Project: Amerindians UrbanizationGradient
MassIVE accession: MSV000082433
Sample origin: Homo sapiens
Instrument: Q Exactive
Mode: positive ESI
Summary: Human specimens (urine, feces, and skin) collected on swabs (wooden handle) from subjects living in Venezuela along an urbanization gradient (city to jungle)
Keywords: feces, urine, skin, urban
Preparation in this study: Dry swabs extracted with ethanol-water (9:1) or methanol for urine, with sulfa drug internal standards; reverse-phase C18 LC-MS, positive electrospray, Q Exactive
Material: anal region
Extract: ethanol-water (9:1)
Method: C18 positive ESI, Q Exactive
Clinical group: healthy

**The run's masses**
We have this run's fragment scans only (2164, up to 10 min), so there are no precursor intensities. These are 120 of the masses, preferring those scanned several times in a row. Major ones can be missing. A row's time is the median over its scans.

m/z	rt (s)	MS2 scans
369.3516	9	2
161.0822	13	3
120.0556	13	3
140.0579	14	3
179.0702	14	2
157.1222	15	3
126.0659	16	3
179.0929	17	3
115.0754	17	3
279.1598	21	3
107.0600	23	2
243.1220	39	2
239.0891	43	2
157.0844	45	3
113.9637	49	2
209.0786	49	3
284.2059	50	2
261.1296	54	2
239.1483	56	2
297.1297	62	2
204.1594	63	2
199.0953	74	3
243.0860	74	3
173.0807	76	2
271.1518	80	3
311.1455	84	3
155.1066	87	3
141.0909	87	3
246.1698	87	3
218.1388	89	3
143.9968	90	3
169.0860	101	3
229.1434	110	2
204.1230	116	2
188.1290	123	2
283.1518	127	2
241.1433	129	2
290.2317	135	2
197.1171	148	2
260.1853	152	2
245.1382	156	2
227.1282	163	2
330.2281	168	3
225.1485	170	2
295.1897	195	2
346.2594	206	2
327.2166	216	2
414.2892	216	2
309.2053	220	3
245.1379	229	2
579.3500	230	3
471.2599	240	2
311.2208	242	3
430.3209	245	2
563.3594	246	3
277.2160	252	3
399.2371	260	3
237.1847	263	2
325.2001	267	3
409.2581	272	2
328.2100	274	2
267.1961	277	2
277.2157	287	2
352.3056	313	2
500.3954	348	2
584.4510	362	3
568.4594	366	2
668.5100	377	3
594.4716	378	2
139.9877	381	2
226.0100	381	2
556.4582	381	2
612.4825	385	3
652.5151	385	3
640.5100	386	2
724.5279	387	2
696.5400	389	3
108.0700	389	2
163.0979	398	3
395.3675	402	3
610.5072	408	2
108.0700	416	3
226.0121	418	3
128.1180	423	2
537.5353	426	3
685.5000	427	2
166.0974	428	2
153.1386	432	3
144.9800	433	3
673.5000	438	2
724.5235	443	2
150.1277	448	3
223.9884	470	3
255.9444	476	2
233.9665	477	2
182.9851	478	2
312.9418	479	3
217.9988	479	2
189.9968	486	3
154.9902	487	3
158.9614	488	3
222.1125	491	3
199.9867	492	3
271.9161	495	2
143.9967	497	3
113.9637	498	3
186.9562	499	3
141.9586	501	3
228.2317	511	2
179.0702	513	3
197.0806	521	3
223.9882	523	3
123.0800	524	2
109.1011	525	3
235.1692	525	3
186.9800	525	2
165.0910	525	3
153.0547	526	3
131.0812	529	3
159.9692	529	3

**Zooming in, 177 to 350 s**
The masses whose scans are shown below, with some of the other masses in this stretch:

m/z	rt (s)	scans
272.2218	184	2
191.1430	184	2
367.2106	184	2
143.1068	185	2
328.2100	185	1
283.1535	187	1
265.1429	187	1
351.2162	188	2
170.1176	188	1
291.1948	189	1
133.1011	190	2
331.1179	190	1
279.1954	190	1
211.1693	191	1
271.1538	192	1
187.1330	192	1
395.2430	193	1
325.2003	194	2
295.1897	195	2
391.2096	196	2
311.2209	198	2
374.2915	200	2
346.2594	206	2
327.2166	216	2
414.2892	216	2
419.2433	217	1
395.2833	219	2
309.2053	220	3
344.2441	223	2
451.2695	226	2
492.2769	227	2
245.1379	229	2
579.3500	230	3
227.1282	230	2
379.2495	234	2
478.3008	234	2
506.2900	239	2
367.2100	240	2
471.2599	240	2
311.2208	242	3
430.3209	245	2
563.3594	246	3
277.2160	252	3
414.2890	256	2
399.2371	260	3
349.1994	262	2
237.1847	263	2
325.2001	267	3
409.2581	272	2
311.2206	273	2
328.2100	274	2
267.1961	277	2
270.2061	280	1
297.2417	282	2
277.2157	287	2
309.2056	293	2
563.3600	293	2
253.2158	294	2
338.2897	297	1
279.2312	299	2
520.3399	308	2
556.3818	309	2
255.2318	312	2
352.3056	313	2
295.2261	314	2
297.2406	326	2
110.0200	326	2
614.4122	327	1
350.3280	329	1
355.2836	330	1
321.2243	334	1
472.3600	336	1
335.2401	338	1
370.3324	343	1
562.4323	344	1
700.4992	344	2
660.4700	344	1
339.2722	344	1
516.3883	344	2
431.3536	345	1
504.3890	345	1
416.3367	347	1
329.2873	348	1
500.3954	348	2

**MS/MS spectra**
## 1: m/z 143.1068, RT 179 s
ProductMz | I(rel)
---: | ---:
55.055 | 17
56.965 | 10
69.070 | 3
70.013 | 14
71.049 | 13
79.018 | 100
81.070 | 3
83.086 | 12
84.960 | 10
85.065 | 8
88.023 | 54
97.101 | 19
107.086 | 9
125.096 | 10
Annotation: C8H15O2+; most likely C8H14O2 as [M+H]+. No structure assigned. Some main peaks are unassigned, so the spectrum may be mixed.

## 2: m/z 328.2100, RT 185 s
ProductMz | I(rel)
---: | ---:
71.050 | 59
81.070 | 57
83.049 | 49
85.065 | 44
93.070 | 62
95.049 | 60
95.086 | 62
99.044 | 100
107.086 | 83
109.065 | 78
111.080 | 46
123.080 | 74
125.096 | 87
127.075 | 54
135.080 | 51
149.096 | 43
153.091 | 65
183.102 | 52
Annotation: Composition C17H30NO5+; not identified further. Another ion of the same compound would help confirm this. Estimated probability 0.95.

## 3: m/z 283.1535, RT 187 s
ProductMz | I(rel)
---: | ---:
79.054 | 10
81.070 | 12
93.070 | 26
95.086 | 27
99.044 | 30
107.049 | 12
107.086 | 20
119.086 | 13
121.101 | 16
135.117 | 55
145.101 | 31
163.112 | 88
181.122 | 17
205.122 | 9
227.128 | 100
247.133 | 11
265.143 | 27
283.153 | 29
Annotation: Composition C15H23O5+; not identified further. Estimated probability 1.00.

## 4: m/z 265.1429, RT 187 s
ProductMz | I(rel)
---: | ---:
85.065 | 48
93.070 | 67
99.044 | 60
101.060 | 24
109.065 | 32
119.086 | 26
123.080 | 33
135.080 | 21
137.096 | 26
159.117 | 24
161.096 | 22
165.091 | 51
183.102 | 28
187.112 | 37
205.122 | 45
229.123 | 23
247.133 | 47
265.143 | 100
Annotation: Composition C15H21O4+; not identified further. Estimated probability 1.00.

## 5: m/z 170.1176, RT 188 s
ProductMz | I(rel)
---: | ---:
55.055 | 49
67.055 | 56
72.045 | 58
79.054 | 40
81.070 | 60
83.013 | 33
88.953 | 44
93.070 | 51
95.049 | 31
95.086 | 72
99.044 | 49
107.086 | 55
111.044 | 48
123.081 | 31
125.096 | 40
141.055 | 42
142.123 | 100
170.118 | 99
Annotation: Composition C9H16NO2+; not identified further. May be an in-source fragment. Estimated probability 0.99.

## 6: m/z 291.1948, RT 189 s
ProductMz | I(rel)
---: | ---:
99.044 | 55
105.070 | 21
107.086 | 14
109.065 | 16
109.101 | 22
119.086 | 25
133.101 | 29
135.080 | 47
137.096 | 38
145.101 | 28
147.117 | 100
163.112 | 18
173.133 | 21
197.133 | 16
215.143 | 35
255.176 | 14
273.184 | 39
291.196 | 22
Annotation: Composition C18H27O3+; not identified further. Estimated probability 1.00.

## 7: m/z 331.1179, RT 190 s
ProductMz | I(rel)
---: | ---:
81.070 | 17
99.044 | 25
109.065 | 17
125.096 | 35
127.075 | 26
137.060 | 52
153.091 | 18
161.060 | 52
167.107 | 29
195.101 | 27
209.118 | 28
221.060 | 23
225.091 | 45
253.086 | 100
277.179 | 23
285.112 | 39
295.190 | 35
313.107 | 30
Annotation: C18H19O6+; most likely C18H18O6 as [M+H]+. No structure assigned. Estimated probability 0.96.
Structure candidates for C18H18O6 [M+H]+, most likely first: Ficusal, COc1cc(C2Oc3c(OC)cc(C=O)cc3C2CO)ccc1O 37% | COc1cc(O)cc(C2Oc3c(OC)cc(C=O)cc3C2CO)c1 4% | 3,4-bis(4-hydroxy-3-methoxyphenyl)oxolan-2-one, COc1cc(C2COC(=O)C2c2ccc(O)c(OC)c2)ccc1O 3% | something else 56%

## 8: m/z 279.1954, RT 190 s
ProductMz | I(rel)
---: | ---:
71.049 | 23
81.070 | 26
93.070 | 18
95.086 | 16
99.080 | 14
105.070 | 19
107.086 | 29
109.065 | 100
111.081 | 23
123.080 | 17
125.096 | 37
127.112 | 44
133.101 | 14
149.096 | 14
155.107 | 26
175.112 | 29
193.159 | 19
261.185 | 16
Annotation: Composition C17H27O3+; not identified further. Estimated probability 0.99.

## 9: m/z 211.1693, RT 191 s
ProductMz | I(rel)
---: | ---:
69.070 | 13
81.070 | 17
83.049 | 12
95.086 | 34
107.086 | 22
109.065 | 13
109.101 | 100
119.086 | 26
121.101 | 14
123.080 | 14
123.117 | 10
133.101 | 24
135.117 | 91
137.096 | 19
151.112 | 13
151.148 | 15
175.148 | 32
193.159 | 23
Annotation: Composition C13H23O2+; not identified further. Estimated probability 1.00.

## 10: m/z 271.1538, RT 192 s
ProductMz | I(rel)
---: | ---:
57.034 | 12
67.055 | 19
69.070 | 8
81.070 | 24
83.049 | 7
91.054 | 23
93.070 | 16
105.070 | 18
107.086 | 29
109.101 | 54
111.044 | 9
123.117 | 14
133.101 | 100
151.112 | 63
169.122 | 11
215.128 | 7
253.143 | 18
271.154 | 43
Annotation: Composition C14H23O5+; not identified further. Estimated probability 0.99.

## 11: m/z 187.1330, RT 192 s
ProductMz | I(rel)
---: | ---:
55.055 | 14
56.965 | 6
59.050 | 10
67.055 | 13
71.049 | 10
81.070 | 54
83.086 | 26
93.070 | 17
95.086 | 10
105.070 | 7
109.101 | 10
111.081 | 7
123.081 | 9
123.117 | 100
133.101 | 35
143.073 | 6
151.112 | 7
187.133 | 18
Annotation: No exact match. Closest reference: 3-hydroxy-8-undecenoic acid, CCC=CCCCCC(O)CC(=O)O ([M+H]+ 201.1485), shifted by -14.0157 (-CH2). So [M+H]+ of C10H18O3. The scaffold is a hypothesis.

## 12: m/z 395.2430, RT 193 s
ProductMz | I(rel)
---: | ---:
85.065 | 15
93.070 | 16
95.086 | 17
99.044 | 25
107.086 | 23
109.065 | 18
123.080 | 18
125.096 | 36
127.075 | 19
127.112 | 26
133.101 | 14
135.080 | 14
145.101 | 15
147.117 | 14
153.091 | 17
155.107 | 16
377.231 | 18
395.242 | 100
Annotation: Ion formula probably C22H35O6+. Estimated probability 0.67.

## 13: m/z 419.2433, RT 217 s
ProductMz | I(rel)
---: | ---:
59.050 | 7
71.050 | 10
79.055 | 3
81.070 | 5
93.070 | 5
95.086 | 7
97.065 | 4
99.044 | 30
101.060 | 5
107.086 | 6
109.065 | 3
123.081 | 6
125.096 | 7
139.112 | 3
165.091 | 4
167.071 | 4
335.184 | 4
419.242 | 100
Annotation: Formula only (level 4): C24H34O6, [M+H]+.

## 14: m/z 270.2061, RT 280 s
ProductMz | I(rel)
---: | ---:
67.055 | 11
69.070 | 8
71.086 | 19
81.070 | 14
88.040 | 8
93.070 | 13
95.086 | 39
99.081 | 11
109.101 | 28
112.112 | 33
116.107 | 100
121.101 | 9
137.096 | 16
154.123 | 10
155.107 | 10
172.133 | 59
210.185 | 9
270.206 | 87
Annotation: Composition C15H28NO3+; not identified further. Estimated probability 1.00.

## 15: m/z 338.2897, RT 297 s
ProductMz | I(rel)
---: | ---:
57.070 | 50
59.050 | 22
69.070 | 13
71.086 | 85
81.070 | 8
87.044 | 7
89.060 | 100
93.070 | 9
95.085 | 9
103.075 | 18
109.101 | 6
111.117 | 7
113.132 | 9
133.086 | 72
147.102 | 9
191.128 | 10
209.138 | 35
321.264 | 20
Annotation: C17H40NO5+; most likely C17H36O5 as [M+NH4]+. No structure assigned. Estimated probability 0.74.

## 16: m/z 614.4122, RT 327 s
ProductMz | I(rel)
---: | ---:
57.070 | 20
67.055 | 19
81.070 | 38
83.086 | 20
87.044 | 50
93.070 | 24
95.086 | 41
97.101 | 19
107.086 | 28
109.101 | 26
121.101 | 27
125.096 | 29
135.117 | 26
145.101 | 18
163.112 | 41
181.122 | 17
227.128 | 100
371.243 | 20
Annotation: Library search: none. No formula scored well. Low-mass fragments fit 163.112 C11H15O+, 107.086 C8H11+, 95.086 C7H11+, 87.044 C4H7O2+, 81.070 C6H9+.

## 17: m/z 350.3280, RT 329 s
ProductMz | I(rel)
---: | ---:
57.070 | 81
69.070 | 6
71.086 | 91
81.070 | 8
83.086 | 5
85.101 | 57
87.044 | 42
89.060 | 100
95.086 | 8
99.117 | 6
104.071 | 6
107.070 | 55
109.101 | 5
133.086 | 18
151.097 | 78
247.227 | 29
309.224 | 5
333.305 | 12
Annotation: Tentatively 2-[2-(2-tridecoxyethoxy)ethoxy]ethanol, CCCCCCCCCCCCCOCCOCCOCCO or a related isomer (C19H40O4, [M+NH4]+). Estimated probability 0.56. Class: Organooxygen compounds.

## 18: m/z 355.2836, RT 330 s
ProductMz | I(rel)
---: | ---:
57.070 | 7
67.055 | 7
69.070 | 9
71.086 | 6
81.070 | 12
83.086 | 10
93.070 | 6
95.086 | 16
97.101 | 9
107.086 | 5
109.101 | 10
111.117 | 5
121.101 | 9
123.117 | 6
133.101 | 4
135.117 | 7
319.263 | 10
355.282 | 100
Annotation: Appears at about the same time as scan 17, and together they fit one molecule, C19H40O4, as [M+NH4]+ there and [M+Na]+ here. Without that clue: Composition C21H39O4+; not identified further. Estimated probability 1.00.
Structure candidates for C21H40O5 [M+H-H2O]+, most likely first: 11-hydroxyhenicosanedioic acid, O=C(O)CCCCCCCCCC(O)CCCCCCCCCC(=O)O 11% | something else 89%

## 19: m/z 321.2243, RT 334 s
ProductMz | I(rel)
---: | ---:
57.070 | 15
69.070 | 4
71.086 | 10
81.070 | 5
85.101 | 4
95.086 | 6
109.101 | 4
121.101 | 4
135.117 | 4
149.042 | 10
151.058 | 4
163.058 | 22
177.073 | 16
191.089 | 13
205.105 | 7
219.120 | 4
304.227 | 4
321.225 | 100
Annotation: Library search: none. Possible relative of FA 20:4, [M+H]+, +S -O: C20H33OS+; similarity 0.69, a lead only. Candidate ion formulas, none certain: C20H33OS+ 0.86. Low-mass fragments fit 95.086 C7H11+, 85.101 C6H13+, 81.070 C6H9+, 71.086 C5H11+, 57.070 C4H9+.

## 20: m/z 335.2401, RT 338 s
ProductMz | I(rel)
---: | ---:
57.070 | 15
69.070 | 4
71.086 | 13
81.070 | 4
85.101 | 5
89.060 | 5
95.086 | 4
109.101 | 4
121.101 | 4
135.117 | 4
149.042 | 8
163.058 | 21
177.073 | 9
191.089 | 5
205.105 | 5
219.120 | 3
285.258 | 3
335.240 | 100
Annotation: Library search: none. Candidate ion formulas, none certain: C21H35OS+ 0.81. Low-mass fragments fit 95.086 C7H11+, 85.101 C6H13+, 71.086 C5H11+, 57.070 C4H9+.

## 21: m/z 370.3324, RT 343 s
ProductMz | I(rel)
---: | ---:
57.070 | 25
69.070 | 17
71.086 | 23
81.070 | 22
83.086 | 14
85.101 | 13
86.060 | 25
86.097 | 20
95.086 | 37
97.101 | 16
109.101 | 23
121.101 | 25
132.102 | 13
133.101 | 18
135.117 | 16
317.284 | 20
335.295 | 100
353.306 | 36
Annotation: Composition C22H44NO3+; not identified further. Estimated probability 1.00.

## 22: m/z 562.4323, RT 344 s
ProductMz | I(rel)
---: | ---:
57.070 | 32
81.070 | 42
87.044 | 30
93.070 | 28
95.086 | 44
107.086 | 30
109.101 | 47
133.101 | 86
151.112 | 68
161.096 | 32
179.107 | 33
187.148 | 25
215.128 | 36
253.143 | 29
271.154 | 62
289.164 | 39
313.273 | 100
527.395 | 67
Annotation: Ion formula probably C30H60NO8+.

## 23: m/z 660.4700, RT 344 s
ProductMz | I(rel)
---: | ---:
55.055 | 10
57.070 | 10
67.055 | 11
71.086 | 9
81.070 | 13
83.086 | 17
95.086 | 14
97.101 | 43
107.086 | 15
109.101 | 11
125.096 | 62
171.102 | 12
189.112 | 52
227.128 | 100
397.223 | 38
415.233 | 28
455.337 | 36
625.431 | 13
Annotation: C35H66NO10+; most likely C35H62O10 as [M+NH4]+. No structure assigned. Estimated probability 0.98.

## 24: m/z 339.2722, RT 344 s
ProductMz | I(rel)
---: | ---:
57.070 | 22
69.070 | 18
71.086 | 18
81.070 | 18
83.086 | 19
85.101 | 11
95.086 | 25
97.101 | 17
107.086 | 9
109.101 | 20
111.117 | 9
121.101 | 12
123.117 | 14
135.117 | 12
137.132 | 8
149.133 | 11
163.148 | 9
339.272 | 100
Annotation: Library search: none. Candidate ion formulas, none certain: C21H39OS+ 0.73. Low-mass fragments fit 109.101 C8H13+, 95.086 C7H11+, 83.086 C6H11+, 81.070 C6H9+, 57.070 C4H9+.

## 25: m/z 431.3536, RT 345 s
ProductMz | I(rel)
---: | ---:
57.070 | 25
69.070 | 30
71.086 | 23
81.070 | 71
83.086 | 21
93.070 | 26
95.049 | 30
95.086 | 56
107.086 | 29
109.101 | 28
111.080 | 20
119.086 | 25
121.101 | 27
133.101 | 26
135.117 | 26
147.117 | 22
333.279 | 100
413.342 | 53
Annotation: Ion formula probably C28H47O3+. Estimated probability 0.81.

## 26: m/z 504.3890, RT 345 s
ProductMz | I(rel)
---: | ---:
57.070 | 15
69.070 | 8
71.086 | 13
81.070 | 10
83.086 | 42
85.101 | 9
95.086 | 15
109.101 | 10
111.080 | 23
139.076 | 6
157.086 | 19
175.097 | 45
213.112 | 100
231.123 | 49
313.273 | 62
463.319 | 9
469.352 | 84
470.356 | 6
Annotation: C27H54NO7+; most likely C27H50O7 as [M+NH4]+. No structure assigned. Estimated probability 0.96.

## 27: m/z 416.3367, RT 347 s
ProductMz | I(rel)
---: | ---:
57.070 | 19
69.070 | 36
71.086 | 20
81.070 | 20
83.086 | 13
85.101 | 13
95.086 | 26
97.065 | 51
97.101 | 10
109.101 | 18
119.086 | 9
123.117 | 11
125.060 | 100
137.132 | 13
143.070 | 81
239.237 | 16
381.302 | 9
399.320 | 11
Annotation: C23H46NO5+; most likely C23H42O5 as [M+NH4]+. No structure assigned. Estimated probability 0.98.

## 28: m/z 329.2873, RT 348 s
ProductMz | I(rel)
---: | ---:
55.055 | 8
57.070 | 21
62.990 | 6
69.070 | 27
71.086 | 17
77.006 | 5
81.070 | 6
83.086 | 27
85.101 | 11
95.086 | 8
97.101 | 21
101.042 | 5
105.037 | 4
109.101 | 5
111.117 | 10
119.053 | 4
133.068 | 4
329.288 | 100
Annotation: Formula C20H40OS ([M+H]+), rings plus double bonds: 1. No structure assigned.

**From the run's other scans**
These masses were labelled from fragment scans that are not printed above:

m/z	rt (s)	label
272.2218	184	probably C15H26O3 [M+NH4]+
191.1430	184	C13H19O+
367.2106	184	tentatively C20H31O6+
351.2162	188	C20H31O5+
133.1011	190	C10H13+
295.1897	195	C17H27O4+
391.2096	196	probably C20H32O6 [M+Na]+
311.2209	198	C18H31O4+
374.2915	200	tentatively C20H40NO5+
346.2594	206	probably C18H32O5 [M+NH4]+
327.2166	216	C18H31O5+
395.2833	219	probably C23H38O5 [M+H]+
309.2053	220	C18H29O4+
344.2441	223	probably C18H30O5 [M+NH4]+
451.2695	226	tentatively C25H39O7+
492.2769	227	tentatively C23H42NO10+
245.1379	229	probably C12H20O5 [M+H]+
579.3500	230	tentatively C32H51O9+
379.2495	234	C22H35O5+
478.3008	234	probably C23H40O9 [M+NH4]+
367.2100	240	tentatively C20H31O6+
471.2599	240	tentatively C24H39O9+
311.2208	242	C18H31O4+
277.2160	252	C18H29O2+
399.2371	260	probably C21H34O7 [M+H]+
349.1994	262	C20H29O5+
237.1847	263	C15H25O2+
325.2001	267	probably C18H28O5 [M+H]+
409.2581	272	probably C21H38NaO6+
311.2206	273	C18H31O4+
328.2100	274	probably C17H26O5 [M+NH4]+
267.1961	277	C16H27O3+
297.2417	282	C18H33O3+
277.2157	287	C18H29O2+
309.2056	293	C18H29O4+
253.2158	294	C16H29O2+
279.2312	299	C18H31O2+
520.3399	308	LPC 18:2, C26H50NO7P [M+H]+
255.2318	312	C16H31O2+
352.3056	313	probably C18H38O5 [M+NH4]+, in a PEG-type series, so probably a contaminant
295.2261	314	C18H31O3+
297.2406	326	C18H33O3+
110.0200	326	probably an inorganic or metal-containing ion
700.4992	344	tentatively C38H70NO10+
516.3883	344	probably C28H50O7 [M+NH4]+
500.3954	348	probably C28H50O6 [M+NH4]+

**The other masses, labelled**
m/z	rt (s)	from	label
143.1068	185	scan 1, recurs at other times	probably C8H14O2 [M+H]+ (the spectrum may be mixed) (perhaps background, or a peak's tail)
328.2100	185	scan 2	probably C17H30NO5+
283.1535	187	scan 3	C15H23O5+
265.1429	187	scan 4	C15H21O4+
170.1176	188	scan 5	C9H16NO2+
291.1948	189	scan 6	C18H27O3+
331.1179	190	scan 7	probably C18H18O6 [M+H]+
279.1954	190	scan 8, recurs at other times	C17H27O3+ (perhaps background, or a peak's tail)
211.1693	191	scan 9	C13H23O2+
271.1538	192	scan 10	C14H23O5+
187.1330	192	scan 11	probably C10H18O3 [M+H]+
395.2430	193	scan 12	tentatively C22H35O6+
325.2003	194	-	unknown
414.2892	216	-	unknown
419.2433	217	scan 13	probably C24H34O6 [M+H]+
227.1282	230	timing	probably [M+H-H2O]+ of the molecule that gives 245.1379 (C12H20O5)
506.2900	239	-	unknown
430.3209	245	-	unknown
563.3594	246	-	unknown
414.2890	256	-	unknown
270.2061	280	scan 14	C15H28NO3+
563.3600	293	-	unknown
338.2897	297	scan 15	probably C17H36O5 [M+NH4]+
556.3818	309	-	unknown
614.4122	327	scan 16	unknown
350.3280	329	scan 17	tentatively 2-[2-(2-tridecoxyethoxy)ethoxy]ethanol or an isomer, C19H40O4 [M+NH4]+, usually a lab contaminant
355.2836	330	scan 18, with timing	C21H39O4+, though it may just be [M+Na]+ of the molecule that gives 350.3280 (tentatively 2-[2-(2-tridecoxyethoxy)ethoxy]ethanol or an isomer), usually a lab contaminant
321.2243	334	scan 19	unknown
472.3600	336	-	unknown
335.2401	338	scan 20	unknown
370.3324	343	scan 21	C22H44NO3+
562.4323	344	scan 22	tentatively C30H60NO8+
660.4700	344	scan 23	probably C35H62O10 [M+NH4]+
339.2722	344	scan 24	unknown
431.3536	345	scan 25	tentatively C28H47O3+
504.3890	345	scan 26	probably C27H50O7 [M+NH4]+
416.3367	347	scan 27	probably C23H42O5 [M+NH4]+
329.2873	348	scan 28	probably C20H40OS [M+H]+

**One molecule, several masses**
- At 229 s, 2 masses probably come from one molecule, C12H20O5: 245.1379 [M+H]+ and 227.1282 [M+H-H2O]+.